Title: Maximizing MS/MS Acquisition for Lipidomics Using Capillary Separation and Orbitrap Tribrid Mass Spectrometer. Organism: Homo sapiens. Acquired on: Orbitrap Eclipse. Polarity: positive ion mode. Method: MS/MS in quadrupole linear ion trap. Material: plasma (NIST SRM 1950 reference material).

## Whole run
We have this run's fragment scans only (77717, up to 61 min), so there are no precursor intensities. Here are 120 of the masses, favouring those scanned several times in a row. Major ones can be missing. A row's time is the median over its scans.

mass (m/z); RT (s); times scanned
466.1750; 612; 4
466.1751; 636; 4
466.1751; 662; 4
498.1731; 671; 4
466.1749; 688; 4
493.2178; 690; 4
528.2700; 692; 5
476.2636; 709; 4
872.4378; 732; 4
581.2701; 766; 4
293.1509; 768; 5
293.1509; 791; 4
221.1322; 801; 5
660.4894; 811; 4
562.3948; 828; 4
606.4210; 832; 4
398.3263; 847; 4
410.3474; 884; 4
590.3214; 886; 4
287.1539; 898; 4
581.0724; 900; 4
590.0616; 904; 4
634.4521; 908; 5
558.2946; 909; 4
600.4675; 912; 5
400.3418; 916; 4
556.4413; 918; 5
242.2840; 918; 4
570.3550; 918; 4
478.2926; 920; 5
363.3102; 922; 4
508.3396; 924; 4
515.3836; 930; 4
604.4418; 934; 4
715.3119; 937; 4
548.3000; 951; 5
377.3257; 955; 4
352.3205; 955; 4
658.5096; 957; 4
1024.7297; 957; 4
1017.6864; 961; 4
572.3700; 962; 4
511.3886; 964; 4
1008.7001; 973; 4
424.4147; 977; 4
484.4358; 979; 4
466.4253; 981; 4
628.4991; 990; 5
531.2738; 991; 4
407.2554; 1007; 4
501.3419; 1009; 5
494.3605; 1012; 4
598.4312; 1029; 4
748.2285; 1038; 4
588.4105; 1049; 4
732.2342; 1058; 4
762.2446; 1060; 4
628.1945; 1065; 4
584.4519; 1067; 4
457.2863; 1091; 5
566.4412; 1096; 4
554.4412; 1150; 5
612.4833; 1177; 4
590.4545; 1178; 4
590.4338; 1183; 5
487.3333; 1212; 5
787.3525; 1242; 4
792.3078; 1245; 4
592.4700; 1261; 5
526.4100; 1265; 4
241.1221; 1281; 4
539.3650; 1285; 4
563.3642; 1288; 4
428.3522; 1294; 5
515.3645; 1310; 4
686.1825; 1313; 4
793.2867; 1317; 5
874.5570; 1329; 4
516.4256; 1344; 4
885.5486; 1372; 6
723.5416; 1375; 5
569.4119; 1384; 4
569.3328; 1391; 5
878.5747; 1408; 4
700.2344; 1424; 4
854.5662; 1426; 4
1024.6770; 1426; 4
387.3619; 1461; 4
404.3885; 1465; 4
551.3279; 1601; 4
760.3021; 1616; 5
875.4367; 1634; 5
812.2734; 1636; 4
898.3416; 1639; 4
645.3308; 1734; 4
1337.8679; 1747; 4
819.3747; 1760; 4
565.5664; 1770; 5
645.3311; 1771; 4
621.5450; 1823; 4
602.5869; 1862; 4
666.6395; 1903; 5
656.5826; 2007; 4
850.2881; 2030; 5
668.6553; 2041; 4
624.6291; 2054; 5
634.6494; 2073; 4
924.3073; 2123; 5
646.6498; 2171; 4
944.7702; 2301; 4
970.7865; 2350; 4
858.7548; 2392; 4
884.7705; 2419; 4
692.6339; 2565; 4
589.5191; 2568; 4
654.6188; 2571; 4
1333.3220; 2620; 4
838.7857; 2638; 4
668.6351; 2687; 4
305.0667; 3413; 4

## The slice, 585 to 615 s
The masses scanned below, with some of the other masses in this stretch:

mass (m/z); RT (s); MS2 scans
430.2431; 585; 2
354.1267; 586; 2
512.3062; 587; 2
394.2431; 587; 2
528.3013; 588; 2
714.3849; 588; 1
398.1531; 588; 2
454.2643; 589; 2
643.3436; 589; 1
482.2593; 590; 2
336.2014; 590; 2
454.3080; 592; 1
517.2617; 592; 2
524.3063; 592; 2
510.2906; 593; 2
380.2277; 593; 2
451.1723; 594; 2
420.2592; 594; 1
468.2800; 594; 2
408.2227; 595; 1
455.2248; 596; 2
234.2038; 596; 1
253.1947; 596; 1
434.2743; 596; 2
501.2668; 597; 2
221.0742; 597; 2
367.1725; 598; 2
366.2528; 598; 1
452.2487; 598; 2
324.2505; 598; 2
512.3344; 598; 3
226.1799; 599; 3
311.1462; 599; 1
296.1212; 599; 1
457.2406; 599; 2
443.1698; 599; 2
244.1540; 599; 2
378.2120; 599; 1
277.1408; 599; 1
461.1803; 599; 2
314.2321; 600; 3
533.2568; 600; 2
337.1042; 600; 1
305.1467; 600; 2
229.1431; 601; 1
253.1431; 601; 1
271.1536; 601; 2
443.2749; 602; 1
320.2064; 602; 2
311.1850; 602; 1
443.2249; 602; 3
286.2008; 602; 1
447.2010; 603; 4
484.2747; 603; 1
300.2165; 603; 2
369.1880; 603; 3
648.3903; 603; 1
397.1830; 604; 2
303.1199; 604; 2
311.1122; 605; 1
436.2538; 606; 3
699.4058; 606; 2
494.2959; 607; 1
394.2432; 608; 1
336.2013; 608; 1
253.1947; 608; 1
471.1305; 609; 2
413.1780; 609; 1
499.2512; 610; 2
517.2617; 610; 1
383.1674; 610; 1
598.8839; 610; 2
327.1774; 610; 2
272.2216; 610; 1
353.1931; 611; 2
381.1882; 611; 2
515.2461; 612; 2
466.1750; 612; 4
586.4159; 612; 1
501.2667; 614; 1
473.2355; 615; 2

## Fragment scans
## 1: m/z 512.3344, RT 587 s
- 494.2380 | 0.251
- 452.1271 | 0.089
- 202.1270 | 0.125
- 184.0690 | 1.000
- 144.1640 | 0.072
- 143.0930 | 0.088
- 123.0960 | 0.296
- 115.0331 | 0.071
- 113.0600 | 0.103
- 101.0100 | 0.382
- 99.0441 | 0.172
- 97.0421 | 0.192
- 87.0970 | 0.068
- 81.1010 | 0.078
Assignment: Tentative composition C24H51NO8P+.

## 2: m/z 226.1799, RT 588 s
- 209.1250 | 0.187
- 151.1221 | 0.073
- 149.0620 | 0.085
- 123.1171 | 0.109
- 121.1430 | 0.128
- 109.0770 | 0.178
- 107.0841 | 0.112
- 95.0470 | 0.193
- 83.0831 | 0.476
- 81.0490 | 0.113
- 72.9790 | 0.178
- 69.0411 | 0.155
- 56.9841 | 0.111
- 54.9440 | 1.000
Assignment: Ion formula C13H24NO2+; adduct and structure open. A better scan would help confirm this. Much of the strong signal is not assigned to this ion.

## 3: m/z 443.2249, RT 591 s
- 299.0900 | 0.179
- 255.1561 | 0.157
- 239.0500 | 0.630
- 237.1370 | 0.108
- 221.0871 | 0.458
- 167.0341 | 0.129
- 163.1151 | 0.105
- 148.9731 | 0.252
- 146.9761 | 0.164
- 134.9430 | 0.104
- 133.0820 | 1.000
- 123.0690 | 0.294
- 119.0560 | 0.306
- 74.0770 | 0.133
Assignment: Reads as siloxane background ion. A better scan would help confirm this. Estimated probability 0.93.

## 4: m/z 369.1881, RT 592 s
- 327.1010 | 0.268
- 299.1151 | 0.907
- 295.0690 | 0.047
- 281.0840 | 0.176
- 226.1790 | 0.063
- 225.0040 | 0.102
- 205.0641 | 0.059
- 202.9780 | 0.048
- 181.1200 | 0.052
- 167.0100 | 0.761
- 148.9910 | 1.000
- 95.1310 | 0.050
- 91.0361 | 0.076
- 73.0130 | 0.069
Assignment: Reads as siloxane background ion. A better scan would help confirm this. Estimated probability 0.93.

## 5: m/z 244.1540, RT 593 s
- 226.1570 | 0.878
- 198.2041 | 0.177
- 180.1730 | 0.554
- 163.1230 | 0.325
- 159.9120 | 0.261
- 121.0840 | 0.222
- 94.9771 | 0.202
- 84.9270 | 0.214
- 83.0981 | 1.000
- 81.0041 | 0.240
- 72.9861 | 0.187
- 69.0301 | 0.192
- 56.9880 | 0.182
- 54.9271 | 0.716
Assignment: Tentative composition C12H22NO4+. A better scan would help confirm this. Much of the strong signal is not assigned to this ion.

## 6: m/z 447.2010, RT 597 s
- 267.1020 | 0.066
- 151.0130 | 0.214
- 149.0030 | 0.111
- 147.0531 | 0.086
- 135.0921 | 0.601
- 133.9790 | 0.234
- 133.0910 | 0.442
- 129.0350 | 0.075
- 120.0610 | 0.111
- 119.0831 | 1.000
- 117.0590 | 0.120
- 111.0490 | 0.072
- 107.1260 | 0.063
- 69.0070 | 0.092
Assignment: Ion formula C24H31O8+; adduct and structure open. A better scan would help confirm this. Much of the strong signal is not assigned to this ion.

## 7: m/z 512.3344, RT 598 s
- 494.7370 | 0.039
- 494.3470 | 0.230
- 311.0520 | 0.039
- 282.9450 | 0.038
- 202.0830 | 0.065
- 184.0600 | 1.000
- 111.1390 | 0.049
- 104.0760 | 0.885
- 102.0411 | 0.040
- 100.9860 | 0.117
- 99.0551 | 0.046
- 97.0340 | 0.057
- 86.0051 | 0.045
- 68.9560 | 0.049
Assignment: A weak lead: LPC 16:0;O, C24H50NO8P, [M+H]+. A better scan would help confirm this. Estimated probability 0.88.
Annotated peaks: 100.9860 C3HO4+; 184.0600 C8H10NO4+; 202.0830 C5H17NO5P+

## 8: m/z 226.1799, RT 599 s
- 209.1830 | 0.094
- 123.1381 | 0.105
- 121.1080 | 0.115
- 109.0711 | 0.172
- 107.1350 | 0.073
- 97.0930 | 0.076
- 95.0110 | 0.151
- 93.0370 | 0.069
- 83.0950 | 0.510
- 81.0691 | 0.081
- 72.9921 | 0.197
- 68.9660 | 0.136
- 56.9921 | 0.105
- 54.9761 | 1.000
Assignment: Ion formula C13H24NO2+; adduct and structure open. A better scan would help confirm this. Much of the strong signal is not assigned to this ion.

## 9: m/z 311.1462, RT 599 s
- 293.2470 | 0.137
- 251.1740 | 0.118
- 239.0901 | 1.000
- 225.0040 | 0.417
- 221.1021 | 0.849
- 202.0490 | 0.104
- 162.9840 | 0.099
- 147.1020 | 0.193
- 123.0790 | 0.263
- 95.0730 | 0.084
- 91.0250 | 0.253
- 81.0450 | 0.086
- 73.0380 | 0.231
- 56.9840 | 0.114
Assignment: Unknown.

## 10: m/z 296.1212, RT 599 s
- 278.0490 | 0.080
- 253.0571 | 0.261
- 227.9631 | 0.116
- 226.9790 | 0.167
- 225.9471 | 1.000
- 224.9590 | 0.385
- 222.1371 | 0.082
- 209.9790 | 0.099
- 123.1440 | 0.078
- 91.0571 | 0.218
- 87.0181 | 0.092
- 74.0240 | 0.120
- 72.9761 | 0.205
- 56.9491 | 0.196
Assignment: No annotation.

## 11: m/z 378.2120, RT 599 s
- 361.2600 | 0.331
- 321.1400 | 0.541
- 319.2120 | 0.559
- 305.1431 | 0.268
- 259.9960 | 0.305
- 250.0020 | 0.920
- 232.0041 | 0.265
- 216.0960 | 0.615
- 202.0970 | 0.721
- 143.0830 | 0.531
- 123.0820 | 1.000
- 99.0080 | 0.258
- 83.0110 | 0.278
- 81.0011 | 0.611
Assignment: Unknown.

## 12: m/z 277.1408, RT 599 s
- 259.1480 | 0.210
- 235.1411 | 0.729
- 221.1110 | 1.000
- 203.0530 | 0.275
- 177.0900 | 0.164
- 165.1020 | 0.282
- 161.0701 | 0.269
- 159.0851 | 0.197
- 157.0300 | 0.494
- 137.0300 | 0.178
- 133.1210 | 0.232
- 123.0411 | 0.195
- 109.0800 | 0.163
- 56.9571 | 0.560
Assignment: Tentative composition C14H22NaO4+. Another ion of the same compound would help confirm this. Much of the strong signal is not assigned to this ion.

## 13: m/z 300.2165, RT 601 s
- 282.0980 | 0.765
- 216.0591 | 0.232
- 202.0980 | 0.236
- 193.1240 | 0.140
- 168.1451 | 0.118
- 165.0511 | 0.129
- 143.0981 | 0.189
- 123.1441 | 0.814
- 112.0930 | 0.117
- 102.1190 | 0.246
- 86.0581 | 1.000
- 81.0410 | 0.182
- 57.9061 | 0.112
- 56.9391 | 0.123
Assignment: Tentative composition C16H30NO4+. A better scan would help confirm this. Much of the strong signal is not assigned to this ion.

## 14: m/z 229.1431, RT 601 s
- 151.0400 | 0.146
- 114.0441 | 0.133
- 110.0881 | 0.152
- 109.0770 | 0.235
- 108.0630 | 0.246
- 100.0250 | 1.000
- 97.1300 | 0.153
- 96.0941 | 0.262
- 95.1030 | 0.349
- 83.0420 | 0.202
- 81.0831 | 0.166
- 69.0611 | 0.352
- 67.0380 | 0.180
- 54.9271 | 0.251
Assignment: Unassigned.

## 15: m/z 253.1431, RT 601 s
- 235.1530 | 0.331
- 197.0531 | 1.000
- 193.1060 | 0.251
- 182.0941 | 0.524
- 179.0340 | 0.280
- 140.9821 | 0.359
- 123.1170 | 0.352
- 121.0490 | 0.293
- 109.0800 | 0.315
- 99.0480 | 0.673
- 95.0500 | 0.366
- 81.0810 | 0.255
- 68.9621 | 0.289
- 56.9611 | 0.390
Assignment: Not annotated.

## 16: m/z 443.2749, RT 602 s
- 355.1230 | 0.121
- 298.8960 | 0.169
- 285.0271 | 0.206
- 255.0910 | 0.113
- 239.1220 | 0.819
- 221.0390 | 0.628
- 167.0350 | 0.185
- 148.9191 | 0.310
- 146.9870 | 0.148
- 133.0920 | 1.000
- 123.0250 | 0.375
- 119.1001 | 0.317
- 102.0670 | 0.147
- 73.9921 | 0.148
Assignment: Not annotated.

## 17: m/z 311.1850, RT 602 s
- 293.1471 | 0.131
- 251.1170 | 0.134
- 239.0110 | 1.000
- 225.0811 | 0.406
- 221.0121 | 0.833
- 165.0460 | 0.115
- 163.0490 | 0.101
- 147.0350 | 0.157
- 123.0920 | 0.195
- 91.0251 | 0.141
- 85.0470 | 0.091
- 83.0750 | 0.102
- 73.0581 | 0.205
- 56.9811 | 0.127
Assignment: Not annotated.

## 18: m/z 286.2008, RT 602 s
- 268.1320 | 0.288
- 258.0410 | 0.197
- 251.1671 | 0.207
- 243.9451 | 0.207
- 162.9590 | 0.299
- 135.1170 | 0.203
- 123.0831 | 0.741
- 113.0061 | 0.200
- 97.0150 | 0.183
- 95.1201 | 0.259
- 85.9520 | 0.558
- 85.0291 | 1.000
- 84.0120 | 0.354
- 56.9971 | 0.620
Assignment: Unknown.

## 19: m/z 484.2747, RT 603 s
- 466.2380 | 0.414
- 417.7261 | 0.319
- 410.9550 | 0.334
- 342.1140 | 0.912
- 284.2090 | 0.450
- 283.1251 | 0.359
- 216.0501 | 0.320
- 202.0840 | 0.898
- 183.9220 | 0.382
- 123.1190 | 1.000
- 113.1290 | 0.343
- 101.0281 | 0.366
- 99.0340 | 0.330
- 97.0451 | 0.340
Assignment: No confident match or formula.

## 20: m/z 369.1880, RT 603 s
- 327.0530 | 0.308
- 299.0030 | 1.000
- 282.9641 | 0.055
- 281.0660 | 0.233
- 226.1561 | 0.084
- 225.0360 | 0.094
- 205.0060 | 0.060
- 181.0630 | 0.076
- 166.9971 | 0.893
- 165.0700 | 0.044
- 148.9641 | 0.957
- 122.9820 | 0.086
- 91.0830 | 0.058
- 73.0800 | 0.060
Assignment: Reads as siloxane background ion. A better scan would help confirm this. Estimated probability 0.93.

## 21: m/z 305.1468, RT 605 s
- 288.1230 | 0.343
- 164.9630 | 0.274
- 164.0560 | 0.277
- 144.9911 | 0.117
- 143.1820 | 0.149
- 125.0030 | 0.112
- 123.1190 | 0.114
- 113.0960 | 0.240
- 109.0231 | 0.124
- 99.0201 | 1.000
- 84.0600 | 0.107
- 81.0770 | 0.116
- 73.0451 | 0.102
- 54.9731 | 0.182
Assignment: Tentative composition C14H22N2NaO4+. Another ion of the same compound would help confirm this.

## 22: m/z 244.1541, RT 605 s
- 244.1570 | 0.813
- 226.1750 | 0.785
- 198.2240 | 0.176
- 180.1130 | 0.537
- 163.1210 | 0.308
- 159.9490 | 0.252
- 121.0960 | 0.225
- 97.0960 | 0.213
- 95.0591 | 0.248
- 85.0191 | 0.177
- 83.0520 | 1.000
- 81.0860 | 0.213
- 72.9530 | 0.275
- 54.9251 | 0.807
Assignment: Unassigned.

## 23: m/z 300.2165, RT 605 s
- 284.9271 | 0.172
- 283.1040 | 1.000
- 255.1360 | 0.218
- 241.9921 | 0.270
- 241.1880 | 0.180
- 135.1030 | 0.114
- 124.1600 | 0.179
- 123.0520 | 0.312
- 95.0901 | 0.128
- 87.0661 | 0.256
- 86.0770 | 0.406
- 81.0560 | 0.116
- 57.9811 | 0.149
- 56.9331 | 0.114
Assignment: Tentative composition C16H30NO4+. A better scan would help confirm this. Much of the strong signal is not assigned to this ion.

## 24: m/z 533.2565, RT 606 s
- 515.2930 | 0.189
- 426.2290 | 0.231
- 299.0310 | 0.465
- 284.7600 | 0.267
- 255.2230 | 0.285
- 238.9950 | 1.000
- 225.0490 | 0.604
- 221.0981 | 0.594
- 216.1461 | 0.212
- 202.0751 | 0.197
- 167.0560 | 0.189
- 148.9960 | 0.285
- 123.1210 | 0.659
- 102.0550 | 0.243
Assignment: Not annotated.

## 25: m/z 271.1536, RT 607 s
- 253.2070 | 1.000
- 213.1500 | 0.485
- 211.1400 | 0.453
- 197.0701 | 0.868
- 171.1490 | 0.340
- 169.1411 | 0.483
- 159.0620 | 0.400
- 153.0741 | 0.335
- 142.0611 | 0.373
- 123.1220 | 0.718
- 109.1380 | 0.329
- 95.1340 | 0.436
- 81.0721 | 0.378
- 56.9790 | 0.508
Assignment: No confident match or formula.

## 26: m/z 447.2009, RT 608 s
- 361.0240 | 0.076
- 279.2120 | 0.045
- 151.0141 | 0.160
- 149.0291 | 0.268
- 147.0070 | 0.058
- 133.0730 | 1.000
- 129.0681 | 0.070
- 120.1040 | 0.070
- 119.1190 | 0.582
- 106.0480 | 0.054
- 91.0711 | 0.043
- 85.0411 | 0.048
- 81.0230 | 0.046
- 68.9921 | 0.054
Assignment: Tentative composition C24H31O8+. A better scan would help confirm this. Much of the strong signal is not assigned to this ion.

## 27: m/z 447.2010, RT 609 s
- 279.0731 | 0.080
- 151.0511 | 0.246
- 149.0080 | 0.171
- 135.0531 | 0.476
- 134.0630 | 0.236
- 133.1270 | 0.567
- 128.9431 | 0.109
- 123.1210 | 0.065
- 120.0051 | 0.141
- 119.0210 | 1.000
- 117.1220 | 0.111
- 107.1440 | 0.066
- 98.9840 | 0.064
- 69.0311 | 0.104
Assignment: Tentative composition C24H31O8+. A better scan would help confirm this. Much of the strong signal is not assigned to this ion.

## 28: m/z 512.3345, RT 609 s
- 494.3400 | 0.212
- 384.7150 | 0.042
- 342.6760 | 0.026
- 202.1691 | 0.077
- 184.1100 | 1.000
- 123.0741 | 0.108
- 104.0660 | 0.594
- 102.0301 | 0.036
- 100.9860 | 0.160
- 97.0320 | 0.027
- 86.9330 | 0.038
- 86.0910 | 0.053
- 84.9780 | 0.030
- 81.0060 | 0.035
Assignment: A weak lead: LPC 16:0;O, C24H50NO8P, [M+H]+. A better scan would help confirm this. Estimated probability 0.91.
Annotated peaks: 100.9860 C3HO4+; 184.1100 C6H19NO3P+

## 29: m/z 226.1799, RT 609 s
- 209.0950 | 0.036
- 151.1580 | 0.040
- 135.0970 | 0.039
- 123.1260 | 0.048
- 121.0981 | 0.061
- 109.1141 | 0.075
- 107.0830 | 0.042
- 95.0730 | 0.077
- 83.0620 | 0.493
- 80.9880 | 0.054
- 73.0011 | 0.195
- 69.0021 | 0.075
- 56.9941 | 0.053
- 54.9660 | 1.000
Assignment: Tentative composition C13H24NO2+. A better scan would help confirm this. Much of the strong signal is not assigned to this ion.

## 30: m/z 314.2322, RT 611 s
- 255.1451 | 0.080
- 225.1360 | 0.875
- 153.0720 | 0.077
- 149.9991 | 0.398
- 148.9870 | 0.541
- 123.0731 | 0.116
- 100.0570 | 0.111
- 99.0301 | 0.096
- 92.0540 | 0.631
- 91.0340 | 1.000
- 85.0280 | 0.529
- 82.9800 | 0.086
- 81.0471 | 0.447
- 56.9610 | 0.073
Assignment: Tentative composition C17H32NO4+. Much of the strong signal is not assigned to this ion.

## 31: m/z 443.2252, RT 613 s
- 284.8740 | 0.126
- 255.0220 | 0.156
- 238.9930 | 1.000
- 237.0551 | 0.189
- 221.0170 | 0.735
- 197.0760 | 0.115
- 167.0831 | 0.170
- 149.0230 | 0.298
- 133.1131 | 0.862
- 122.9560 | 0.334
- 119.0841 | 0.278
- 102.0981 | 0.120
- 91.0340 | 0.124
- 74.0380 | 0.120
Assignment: Reads as siloxane background ion. A better scan would help confirm this. Estimated probability 0.93.

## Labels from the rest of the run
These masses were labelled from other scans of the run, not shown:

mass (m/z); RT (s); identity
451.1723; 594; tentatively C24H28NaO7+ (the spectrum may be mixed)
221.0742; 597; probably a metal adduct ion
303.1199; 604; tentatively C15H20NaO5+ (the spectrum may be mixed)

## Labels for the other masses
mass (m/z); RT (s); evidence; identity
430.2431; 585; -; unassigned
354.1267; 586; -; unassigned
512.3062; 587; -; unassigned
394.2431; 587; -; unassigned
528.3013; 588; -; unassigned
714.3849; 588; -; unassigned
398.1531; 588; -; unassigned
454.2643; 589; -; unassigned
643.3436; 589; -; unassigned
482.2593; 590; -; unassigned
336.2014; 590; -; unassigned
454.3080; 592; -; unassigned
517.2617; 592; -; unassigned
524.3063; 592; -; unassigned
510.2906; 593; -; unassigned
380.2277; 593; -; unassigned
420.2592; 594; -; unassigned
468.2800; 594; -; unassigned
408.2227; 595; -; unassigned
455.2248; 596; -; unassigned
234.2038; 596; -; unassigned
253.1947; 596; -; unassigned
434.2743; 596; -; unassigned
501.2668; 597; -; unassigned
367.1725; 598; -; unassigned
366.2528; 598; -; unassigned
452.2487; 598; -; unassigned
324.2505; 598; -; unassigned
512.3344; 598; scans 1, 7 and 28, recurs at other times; tentatively LPC 16:0;O, C24H50NO8P [M+H]+ (perhaps background, or a peak's tail)
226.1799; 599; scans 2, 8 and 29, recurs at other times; probably C13H24NO2+ (the spectrum may be mixed) (perhaps background, or a peak's tail)
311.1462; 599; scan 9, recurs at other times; unassigned (perhaps background, or a peak's tail)
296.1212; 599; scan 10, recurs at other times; unassigned (perhaps background, or a peak's tail)
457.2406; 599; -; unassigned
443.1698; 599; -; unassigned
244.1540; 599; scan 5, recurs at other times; tentatively C12H22NO4+ (the spectrum may be mixed) (perhaps background, or a peak's tail)
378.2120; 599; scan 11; unassigned
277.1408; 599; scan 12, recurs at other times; tentatively C14H22NaO4+ (the spectrum may be mixed) (perhaps background, or a peak's tail)
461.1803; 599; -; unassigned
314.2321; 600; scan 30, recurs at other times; tentatively C17H32NO4+ (the spectrum may be mixed) (perhaps background, or a peak's tail)
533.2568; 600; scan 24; unassigned
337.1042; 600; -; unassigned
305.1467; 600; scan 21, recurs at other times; tentatively C14H22N2NaO4+ (perhaps background, or a peak's tail)
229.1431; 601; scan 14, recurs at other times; unassigned (perhaps background, or a peak's tail)
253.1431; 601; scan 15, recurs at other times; unassigned (perhaps background, or a peak's tail)
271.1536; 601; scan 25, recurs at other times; unassigned (perhaps background, or a peak's tail)
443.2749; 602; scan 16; unassigned
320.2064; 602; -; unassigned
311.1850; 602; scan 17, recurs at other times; unassigned (perhaps background, or a peak's tail)
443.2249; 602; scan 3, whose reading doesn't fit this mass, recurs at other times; unassigned (perhaps background, or a peak's tail)
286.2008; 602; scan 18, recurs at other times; unassigned (perhaps background, or a peak's tail)
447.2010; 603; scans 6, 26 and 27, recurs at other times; probably C24H31O8+ (the spectrum may be mixed) (perhaps background, or a peak's tail)
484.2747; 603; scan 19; unassigned
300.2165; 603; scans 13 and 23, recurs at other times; tentatively C16H30NO4+ (the spectrum may be mixed) (perhaps background, or a peak's tail)
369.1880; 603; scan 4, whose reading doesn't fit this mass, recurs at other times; unassigned (perhaps background, or a peak's tail)
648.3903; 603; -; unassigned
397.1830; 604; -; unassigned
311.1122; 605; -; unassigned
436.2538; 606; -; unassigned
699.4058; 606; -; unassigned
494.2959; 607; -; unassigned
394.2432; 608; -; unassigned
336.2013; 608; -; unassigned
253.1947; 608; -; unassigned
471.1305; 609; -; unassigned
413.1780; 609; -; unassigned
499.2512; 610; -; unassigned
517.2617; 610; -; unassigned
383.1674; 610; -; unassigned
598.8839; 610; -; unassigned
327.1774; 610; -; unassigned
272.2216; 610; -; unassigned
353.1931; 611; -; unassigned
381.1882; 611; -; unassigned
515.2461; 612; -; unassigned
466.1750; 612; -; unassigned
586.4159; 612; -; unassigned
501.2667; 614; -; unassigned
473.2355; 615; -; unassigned